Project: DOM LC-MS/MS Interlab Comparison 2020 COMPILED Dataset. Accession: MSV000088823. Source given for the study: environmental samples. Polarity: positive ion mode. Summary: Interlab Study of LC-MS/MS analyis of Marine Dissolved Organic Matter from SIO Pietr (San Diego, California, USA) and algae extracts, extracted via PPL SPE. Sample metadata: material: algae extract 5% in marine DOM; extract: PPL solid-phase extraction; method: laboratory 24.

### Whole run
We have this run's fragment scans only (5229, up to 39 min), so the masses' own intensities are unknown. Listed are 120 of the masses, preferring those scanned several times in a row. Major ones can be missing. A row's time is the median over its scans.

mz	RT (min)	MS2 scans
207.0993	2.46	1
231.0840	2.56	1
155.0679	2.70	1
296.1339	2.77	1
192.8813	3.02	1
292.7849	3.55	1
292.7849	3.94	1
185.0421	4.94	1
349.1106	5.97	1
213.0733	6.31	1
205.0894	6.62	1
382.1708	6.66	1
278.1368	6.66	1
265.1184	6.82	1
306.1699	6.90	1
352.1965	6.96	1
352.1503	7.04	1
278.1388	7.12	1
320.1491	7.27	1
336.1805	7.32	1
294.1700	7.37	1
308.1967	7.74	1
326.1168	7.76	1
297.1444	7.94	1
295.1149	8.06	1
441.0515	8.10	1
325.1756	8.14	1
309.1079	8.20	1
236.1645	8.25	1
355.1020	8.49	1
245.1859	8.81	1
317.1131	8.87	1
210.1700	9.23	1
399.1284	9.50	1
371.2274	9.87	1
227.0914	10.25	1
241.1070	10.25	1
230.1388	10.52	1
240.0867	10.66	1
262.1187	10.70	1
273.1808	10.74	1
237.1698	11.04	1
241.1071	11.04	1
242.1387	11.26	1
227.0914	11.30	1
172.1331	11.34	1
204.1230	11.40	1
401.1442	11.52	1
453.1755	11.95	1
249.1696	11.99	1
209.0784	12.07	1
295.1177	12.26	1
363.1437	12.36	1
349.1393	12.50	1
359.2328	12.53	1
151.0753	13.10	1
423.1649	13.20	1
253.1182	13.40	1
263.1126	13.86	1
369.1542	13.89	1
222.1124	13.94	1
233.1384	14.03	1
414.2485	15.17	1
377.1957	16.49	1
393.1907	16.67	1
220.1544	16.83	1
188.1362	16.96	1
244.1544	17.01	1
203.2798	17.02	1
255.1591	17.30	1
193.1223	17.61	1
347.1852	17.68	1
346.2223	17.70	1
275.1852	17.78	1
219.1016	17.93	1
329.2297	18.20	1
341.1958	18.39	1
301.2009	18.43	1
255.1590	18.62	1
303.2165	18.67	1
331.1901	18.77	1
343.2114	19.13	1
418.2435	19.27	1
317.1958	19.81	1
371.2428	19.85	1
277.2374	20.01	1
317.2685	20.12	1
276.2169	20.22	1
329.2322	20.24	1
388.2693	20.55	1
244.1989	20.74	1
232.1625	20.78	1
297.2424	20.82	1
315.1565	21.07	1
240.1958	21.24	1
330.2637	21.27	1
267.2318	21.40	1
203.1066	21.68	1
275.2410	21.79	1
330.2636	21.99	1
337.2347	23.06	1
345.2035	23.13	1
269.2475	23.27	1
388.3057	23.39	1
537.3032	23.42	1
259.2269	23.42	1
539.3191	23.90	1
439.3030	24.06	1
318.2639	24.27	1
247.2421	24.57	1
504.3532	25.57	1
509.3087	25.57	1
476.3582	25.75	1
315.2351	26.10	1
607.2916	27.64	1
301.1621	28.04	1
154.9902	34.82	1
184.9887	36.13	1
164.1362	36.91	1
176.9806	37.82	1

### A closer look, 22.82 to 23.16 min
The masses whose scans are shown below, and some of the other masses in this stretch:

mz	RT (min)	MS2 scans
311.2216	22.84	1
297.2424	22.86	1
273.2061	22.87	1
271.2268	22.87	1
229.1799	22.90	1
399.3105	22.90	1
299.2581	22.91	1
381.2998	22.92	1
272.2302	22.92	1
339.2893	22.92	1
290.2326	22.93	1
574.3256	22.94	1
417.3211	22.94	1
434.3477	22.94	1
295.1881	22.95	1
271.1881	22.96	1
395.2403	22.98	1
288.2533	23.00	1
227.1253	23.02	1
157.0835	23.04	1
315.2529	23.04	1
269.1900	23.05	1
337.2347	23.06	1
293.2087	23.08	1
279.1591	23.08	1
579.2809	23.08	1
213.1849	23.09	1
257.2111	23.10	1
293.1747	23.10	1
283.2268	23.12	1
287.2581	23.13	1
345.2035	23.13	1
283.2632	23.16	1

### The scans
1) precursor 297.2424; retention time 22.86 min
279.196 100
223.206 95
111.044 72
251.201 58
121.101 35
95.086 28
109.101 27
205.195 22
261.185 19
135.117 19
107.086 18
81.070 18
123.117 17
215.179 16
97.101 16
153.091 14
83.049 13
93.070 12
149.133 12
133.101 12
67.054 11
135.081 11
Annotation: Ion formula C18H33O3+; adduct and structure open. Estimated probability 1.00.
Peak assignments: 67.054 C5H7+; 81.070 C6H9+; 83.049 C5H7O+; 93.070 C7H9+; 95.086 C7H11+; 97.101 C7H13+; 107.086 C8H11+; 109.101 C8H13+; 111.044 C6H7O2+; 121.101 C9H13+; 123.117 C9H15+; 133.101 C10H13+; 135.081 C9H11O+; 135.117 C10H15+; 149.133 C11H17+; 153.091 C9H13O2+; 205.195 C15H25+ (C3H8O3 lost); 215.179 C16H23+; 223.206 C15H27O+ (C3H6O2 lost); 251.201 C16H27O2+ (C2H6O lost)

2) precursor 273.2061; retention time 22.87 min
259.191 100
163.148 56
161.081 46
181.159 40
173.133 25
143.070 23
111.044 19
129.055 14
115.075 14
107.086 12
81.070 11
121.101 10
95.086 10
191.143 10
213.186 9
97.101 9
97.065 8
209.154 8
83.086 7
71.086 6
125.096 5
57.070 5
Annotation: C15H29O4+; most likely C15H28O4 as [M+H]+. No structure assigned. Estimated probability 0.99. Likely class: Fatty Acyls.
Peak assignments: 57.070 C4H9+; 71.086 C5H11+; 81.070 C6H9+; 83.086 C6H11+; 95.086 C7H11+; 97.065 C6H9O+; 97.101 C7H13+; 107.086 C8H11+; 111.044 C6H7O2+; 115.075 C6H11O2+; 121.101 C9H13+; 125.096 C8H13O+; 129.055 C6H9O3+; 143.070 C7H11O3+; 161.081 C7H13O4+; 163.148 C12H19+; 173.133 C13H17+; 181.159 C12H21O+ (C3H8O3 lost); 191.143 C13H19O+; 209.154 C13H21O2+; 213.186 C13H25O2+ (C2H4O2 lost); 259.191 C14H27O4+ (CH2 lost)

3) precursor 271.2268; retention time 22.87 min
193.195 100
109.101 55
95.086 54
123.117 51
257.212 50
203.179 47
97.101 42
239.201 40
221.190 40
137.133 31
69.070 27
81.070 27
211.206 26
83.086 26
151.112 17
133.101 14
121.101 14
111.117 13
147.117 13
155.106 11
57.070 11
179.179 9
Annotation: Ion formula C16H31O3+; adduct and structure open. Estimated probability 1.00.
Peak assignments: 57.070 C4H9+; 69.070 C5H9+; 81.070 C6H9+; 83.086 C6H11+; 95.086 C7H11+; 97.101 C7H13+; 109.101 C8H13+; 111.117 C8H15+; 121.101 C9H13+; 123.117 C9H15+; 133.101 C10H13+; 137.133 C10H17+; 147.117 C11H15+; 155.106 C9H15O2+; 179.179 C13H23+ (C3H8O3 lost); 193.195 C14H25+ (C2H6O3 lost); 203.179 C15H23+; 211.206 C14H27O+ (C2H4O2 lost); 221.190 C15H25O+; 239.201 C15H27O2+ (CH4O lost); 257.212 C15H29O3+ (CH2 lost)

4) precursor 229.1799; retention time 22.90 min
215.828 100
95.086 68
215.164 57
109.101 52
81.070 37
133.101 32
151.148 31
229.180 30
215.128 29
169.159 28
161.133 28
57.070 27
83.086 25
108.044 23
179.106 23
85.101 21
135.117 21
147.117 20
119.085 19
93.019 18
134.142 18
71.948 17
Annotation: C13H25O3+; most likely C13H24O3 as [M+H]+. No structure assigned. Estimated probability 0.85.
Peak assignments: 57.070 C4H9+; 81.070 C6H9+; 83.086 C6H11+; 85.101 C6H13+; 95.086 C7H11+; 109.101 C8H13+; 119.085 C9H11+; 133.101 C10H13+; 135.117 C10H15+; 147.117 C11H15+; 151.148 C11H19+ (C2H6O3 lost); 161.133 C12H17+; 169.159 C11H21O+ (C2H4O2 lost); 215.164 C12H23O3+ (CH2 lost); 229.180 precursor

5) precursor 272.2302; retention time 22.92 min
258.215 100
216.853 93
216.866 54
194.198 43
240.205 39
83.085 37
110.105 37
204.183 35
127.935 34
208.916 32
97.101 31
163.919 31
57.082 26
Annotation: Ion formula C16H31O3+; adduct and structure open. The selected precursor is its M+1 isotope peak.

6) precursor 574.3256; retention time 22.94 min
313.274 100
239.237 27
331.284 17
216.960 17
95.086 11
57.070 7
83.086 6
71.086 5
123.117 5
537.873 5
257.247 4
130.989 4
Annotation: A weak lead: SQMG 16:0, C25H48O11S, [M+NH4]+. Estimated probability 0.57.
Peak assignments: 57.070 C4H9+; 71.086 C5H11+; 83.086 C6H11+; 95.086 C7H11+; 123.117 C9H15+; 239.237 C16H31O+; 257.247 C16H33O2+; 313.274 C19H37O3+; 331.284 C19H39O4+

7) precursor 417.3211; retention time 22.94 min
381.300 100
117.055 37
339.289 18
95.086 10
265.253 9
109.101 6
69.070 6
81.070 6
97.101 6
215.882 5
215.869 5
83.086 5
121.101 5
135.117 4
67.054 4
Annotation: Tentative composition C23H45O6+.
Peak assignments: 67.054 C5H7+; 69.070 C5H9+; 81.070 C6H9+; 83.086 C6H11+; 95.086 C7H11+; 97.101 C7H13+; 109.101 C8H13+; 117.055 C5H9O3+; 121.101 C9H13+; 135.117 C10H15+; 265.253 C18H33O+; 339.289 C21H39O3+ (C2H6O3 lost); 381.300 C23H41O4+ (2 H2O lost)

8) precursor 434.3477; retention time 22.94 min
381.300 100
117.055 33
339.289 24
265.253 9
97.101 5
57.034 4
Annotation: Tentative composition C23H48NO6+.
Peak assignments: 57.034 C3H5O+; 97.101 C7H13+; 117.055 C5H9O3+; 339.289 C21H39O3+; 381.300 C23H41O4+ (2 H2O + NH3 lost)

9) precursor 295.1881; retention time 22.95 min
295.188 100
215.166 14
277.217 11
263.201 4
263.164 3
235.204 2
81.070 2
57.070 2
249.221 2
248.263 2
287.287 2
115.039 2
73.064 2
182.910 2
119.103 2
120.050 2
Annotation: Ion formula C15H28NaO4+; adduct and structure open. This ion alone may not settle the call.

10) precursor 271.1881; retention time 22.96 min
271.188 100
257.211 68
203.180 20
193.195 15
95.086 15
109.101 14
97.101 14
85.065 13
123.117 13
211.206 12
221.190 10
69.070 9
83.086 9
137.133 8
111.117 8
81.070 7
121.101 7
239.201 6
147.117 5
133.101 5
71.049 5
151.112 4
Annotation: Small ions: 71.049 C4H7O+, 69.070 C5H9+.

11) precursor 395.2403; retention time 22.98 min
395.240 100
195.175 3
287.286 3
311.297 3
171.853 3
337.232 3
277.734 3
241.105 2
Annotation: Ion formula C20H36NaO6+; adduct and structure open. This ion alone may not settle the call.

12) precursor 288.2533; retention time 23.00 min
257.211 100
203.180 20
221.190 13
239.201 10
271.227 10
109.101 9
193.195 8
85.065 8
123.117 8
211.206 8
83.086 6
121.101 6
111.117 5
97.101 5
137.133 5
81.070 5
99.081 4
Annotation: Ion formula C16H34NO3+; adduct and structure open. Estimated probability 1.00.
Peak assignments: 81.070 C6H9+; 83.086 C6H11+; 85.065 C5H9O+; 97.101 C7H13+; 99.081 C6H11O+; 109.101 C8H13+; 111.117 C8H15+; 121.101 C9H13+; 123.117 C9H15+; 137.133 C10H17+; 193.195 C14H25+; 203.180 C15H23+; 211.206 C14H27O+ (C2H7NO2 lost); 221.190 C15H25O+; 239.201 C15H27O2+; 257.211 C15H29O3+ (CH5N lost); 271.227 C16H31O3+ (NH3 lost)

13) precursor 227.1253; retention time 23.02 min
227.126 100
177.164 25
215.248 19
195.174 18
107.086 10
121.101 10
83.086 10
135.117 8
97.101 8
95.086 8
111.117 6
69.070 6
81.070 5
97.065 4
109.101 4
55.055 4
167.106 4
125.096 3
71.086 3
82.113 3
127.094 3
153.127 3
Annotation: C10H20NaO4+; most likely C10H20O4 as [M+Na]+. No structure assigned. Estimated probability 0.85.
Peak assignments: 55.055 C4H7+; 69.070 C5H9+; 71.086 C5H11+; 81.070 C6H9+; 83.086 C6H11+; 95.086 C7H11+; 97.065 C6H9O+; 97.101 C7H13+; 107.086 C8H11+; 109.101 C8H13+; 111.117 C8H15+; 121.101 C9H13+; 125.096 C8H13O+; 135.117 C10H15+; 153.127 C10H17O+; 167.106 C10H15O2+; 227.126 precursor

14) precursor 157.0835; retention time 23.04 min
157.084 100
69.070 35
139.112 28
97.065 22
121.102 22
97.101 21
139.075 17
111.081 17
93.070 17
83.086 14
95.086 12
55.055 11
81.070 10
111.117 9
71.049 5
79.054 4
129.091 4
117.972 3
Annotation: C6H14NaO3+; most likely C6H14O3 as [M+Na]+. No structure assigned.

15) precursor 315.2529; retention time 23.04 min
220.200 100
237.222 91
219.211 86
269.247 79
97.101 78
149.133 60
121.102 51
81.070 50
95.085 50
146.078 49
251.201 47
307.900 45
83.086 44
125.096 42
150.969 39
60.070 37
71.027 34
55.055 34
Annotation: C18H35O4+; most likely C18H34O4 as [M+H]+. No structure assigned. Estimated probability 0.96.
Peak assignments: 55.055 C4H7+; 81.070 C6H9+; 83.086 C6H11+; 95.085 C7H11+; 97.101 C7H13+; 121.102 C9H13+; 125.096 C8H13O+; 149.133 C11H17+; 219.211 C16H27+; 237.222 C16H29O+ (C2H6O3 lost); 251.201 C16H27O2+; 269.247 C17H33O2+ (CH2O2 lost)

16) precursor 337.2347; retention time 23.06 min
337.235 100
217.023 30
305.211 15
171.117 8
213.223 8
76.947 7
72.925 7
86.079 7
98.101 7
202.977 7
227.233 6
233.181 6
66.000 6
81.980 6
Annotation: Ion formula C18H34NaO4+; adduct and structure open. This ion alone may not settle the call.

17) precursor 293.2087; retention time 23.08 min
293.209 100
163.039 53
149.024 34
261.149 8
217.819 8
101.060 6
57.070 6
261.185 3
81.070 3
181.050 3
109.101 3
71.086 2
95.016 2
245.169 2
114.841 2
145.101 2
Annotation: Small ions: 101.060 C5H9O2+, 81.070 C6H9+, 57.070 C4H9+.

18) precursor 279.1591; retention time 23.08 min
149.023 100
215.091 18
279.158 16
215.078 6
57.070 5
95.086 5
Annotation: C16H23O4+; most likely C16H22O4 as [M+H]+. No structure assigned. Estimated probability 0.96. Likely class: Benzene and substituted derivatives.
Peak assignments: 57.070 C4H9+; 95.086 C7H11+; 149.023 C8H5O3+; 279.158 precursor
Possible structures for C16H22O4 [M+H]+ (probability): Dibutyl phthalate, CCCCOC(=O)c1ccccc1C(=O)OCCCC, p=0.47; Diisobutyl phthalate, CC(C)COC(=O)c1ccccc1C(=O)OCC(C)C, p=0.07; Octyl hydrogen phthalate, CCCCCCCCOC(=O)c1ccccc1C(=O)O, p=0.04; other, p=0.42

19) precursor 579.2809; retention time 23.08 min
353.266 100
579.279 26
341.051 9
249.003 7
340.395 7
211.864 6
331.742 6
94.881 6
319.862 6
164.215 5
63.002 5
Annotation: C25H48NaO11S+; most likely C25H48O11S as [M+Na]+. No structure assigned. Estimated probability 0.78. Likely class: Glycerolipids. This ion alone may not settle the call.
Peak assignments: 341.051 C9H18NaO10S+; 353.266 C19H38NaO4+; 579.279 precursor

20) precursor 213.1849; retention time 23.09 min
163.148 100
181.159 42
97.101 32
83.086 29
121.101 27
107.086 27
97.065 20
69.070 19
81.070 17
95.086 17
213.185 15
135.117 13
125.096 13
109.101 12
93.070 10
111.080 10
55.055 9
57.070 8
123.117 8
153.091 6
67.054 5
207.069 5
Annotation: Ion formula C13H25O2+; adduct and structure open. Estimated probability 1.00.
Peak assignments: 55.055 C4H7+; 57.070 C4H9+; 67.054 C5H7+; 69.070 C5H9+; 81.070 C6H9+; 83.086 C6H11+; 93.070 C7H9+; 95.086 C7H11+; 97.065 C6H9O+; 97.101 C7H13+; 107.086 C8H11+; 109.101 C8H13+; 111.080 C7H11O+; 123.117 C9H15+ (C4H10O2 lost); 125.096 C8H13O+ (C5H12O lost); 135.117 C10H15+; 163.148 C12H19+; 181.159 C12H21O+ (CH4O lost); 213.185 precursor
Possible structures for C13H26O3 [M+H-H2O]+ (probability): methyl 5-hydroxydodecanoate, CCCCCCCC(O)CCCC(=O)OC, p=0.07; methyl 10-hydroxydodecanoate, CCC(O)CCCCCCCCC(=O)OC, p=0.05; methyl 4-hydroxydodecanoate, CCCCCCCCC(O)CCC(=O)OC, p=0.03; other, p=0.85

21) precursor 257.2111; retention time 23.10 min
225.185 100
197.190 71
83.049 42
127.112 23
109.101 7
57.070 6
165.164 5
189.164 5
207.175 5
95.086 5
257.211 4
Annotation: Ion formula C15H29O3+; adduct and structure open. Estimated probability 1.00. Likely class: Fatty Acyls.
Peak assignments: 57.070 C4H9+; 83.049 C5H7O+; 95.086 C7H11+; 109.101 C8H13+; 127.112 C8H15O+; 165.164 C12H21+ (C3H8O3 lost); 189.164 C14H21+; 197.190 C13H25O+ (C2H4O2 lost); 207.175 C14H23O+; 225.185 C14H25O2+ (CH4O lost); 257.211 precursor

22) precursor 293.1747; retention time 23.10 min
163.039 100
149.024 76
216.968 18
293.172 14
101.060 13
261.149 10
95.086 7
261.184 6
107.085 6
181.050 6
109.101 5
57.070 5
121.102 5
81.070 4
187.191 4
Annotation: C17H25O4+; most likely C17H24O4 as [M+H]+. No structure assigned. Estimated probability 0.98. Likely class: Benzene and substituted derivatives.
Peak assignments: 57.070 C4H9+; 81.070 C6H9+; 95.086 C7H11+; 101.060 C5H9O2+; 107.085 C8H11+; 109.101 C8H13+; 121.102 C9H13+; 149.024 C8H5O3+; 163.039 C9H7O3+; 181.050 C9H9O4+; 261.149 C16H21O3+ (CH4O lost); 293.172 precursor

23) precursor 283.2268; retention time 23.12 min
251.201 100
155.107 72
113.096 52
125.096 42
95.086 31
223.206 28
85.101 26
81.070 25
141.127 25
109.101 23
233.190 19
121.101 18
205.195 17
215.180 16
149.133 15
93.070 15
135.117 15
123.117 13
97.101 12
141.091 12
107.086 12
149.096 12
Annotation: Ion formula C17H31O3+; adduct and structure open. Estimated probability 1.00.
Peak assignments: 81.070 C6H9+; 85.101 C6H13+; 93.070 C7H9+; 95.086 C7H11+; 97.101 C7H13+; 107.086 C8H11+; 109.101 C8H13+; 113.096 C7H13O+; 121.101 C9H13+; 123.117 C9H15+; 125.096 C8H13O+; 135.117 C10H15+; 141.091 C8H13O2+; 141.127 C9H17O+; 149.096 C10H13O+; 149.133 C11H17+; 155.107 C9H15O2+; 205.195 C15H25+ (C2H6O3 lost); 215.180 C16H23+; 223.206 C15H27O+ (C2H4O2 lost); 233.190 C16H25O+; 251.201 C16H27O2+ (CH4O lost)

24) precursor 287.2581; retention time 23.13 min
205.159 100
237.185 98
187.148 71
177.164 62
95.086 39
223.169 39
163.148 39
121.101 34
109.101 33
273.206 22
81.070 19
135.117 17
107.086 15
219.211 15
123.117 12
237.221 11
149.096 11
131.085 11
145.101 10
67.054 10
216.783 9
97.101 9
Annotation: C17H35O3+; most likely C17H34O3 as [M+H]+. No structure assigned. Some main peaks are unassigned, so the spectrum may be mixed.

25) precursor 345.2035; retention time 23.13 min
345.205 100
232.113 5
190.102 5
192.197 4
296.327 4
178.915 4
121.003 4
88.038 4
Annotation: Tentative composition C19H30NaO4+. This ion alone may not settle the call.

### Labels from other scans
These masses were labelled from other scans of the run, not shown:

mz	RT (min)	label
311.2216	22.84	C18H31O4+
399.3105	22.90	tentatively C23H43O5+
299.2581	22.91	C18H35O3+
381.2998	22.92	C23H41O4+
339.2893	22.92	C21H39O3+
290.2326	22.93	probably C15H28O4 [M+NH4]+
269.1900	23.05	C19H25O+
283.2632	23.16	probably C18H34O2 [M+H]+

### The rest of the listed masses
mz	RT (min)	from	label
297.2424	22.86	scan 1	C18H33O3+
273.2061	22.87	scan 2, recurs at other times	probably C15H28O4 [M+H]+ (perhaps background, or a peak's tail)
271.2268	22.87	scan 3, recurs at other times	C16H31O3+ (perhaps background, or a peak's tail)
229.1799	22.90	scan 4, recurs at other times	probably C13H24O3 [M+H]+ (perhaps background, or a peak's tail)
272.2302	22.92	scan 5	perhaps an isotope peak of C16H31O3+
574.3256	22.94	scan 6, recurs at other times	tentatively SQMG 16:0, C25H48O11S [M+NH4]+ (perhaps background, or a peak's tail)
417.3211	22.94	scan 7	tentatively C23H45O6+
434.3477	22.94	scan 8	tentatively C23H48NO6+
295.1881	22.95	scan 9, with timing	probably [M+Na]+ of the molecule that gives 290.2326 (C15H28O4)
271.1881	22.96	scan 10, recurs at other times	unknown (perhaps background, or a peak's tail)
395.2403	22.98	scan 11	probably C20H36NaO6+
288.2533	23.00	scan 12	C16H34NO3+
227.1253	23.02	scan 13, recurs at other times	probably C10H20O4 [M+Na]+ (perhaps background, or a peak's tail)
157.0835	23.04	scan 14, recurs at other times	probably C6H14O3 [M+Na]+ (perhaps background, or a peak's tail)
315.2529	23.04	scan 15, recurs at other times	probably C18H34O4 [M+H]+ (perhaps background, or a peak's tail)
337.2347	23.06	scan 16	probably C18H34NaO4+
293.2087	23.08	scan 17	unknown
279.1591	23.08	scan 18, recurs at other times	probably C16H22O4 [M+H]+ (perhaps background, or a peak's tail)
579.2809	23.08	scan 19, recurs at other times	probably C25H48O11S [M+Na]+ (perhaps background, or a peak's tail)
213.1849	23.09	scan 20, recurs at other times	C13H25O2+ (perhaps background, or a peak's tail)
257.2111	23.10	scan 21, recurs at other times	C15H29O3+ (perhaps background, or a peak's tail)
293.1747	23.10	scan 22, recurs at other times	probably C17H24O4 [M+H]+ (perhaps background, or a peak's tail)
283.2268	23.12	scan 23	C17H31O3+
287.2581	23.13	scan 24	probably C17H34O3 [M+H]+ (the spectrum may be mixed)
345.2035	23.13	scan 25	tentatively C19H30NaO4+

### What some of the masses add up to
- At 22.93 min, 2 masses probably come from one molecule, C15H28O4: 290.2326 [M+NH4]+ and 295.1881 [M+Na]+.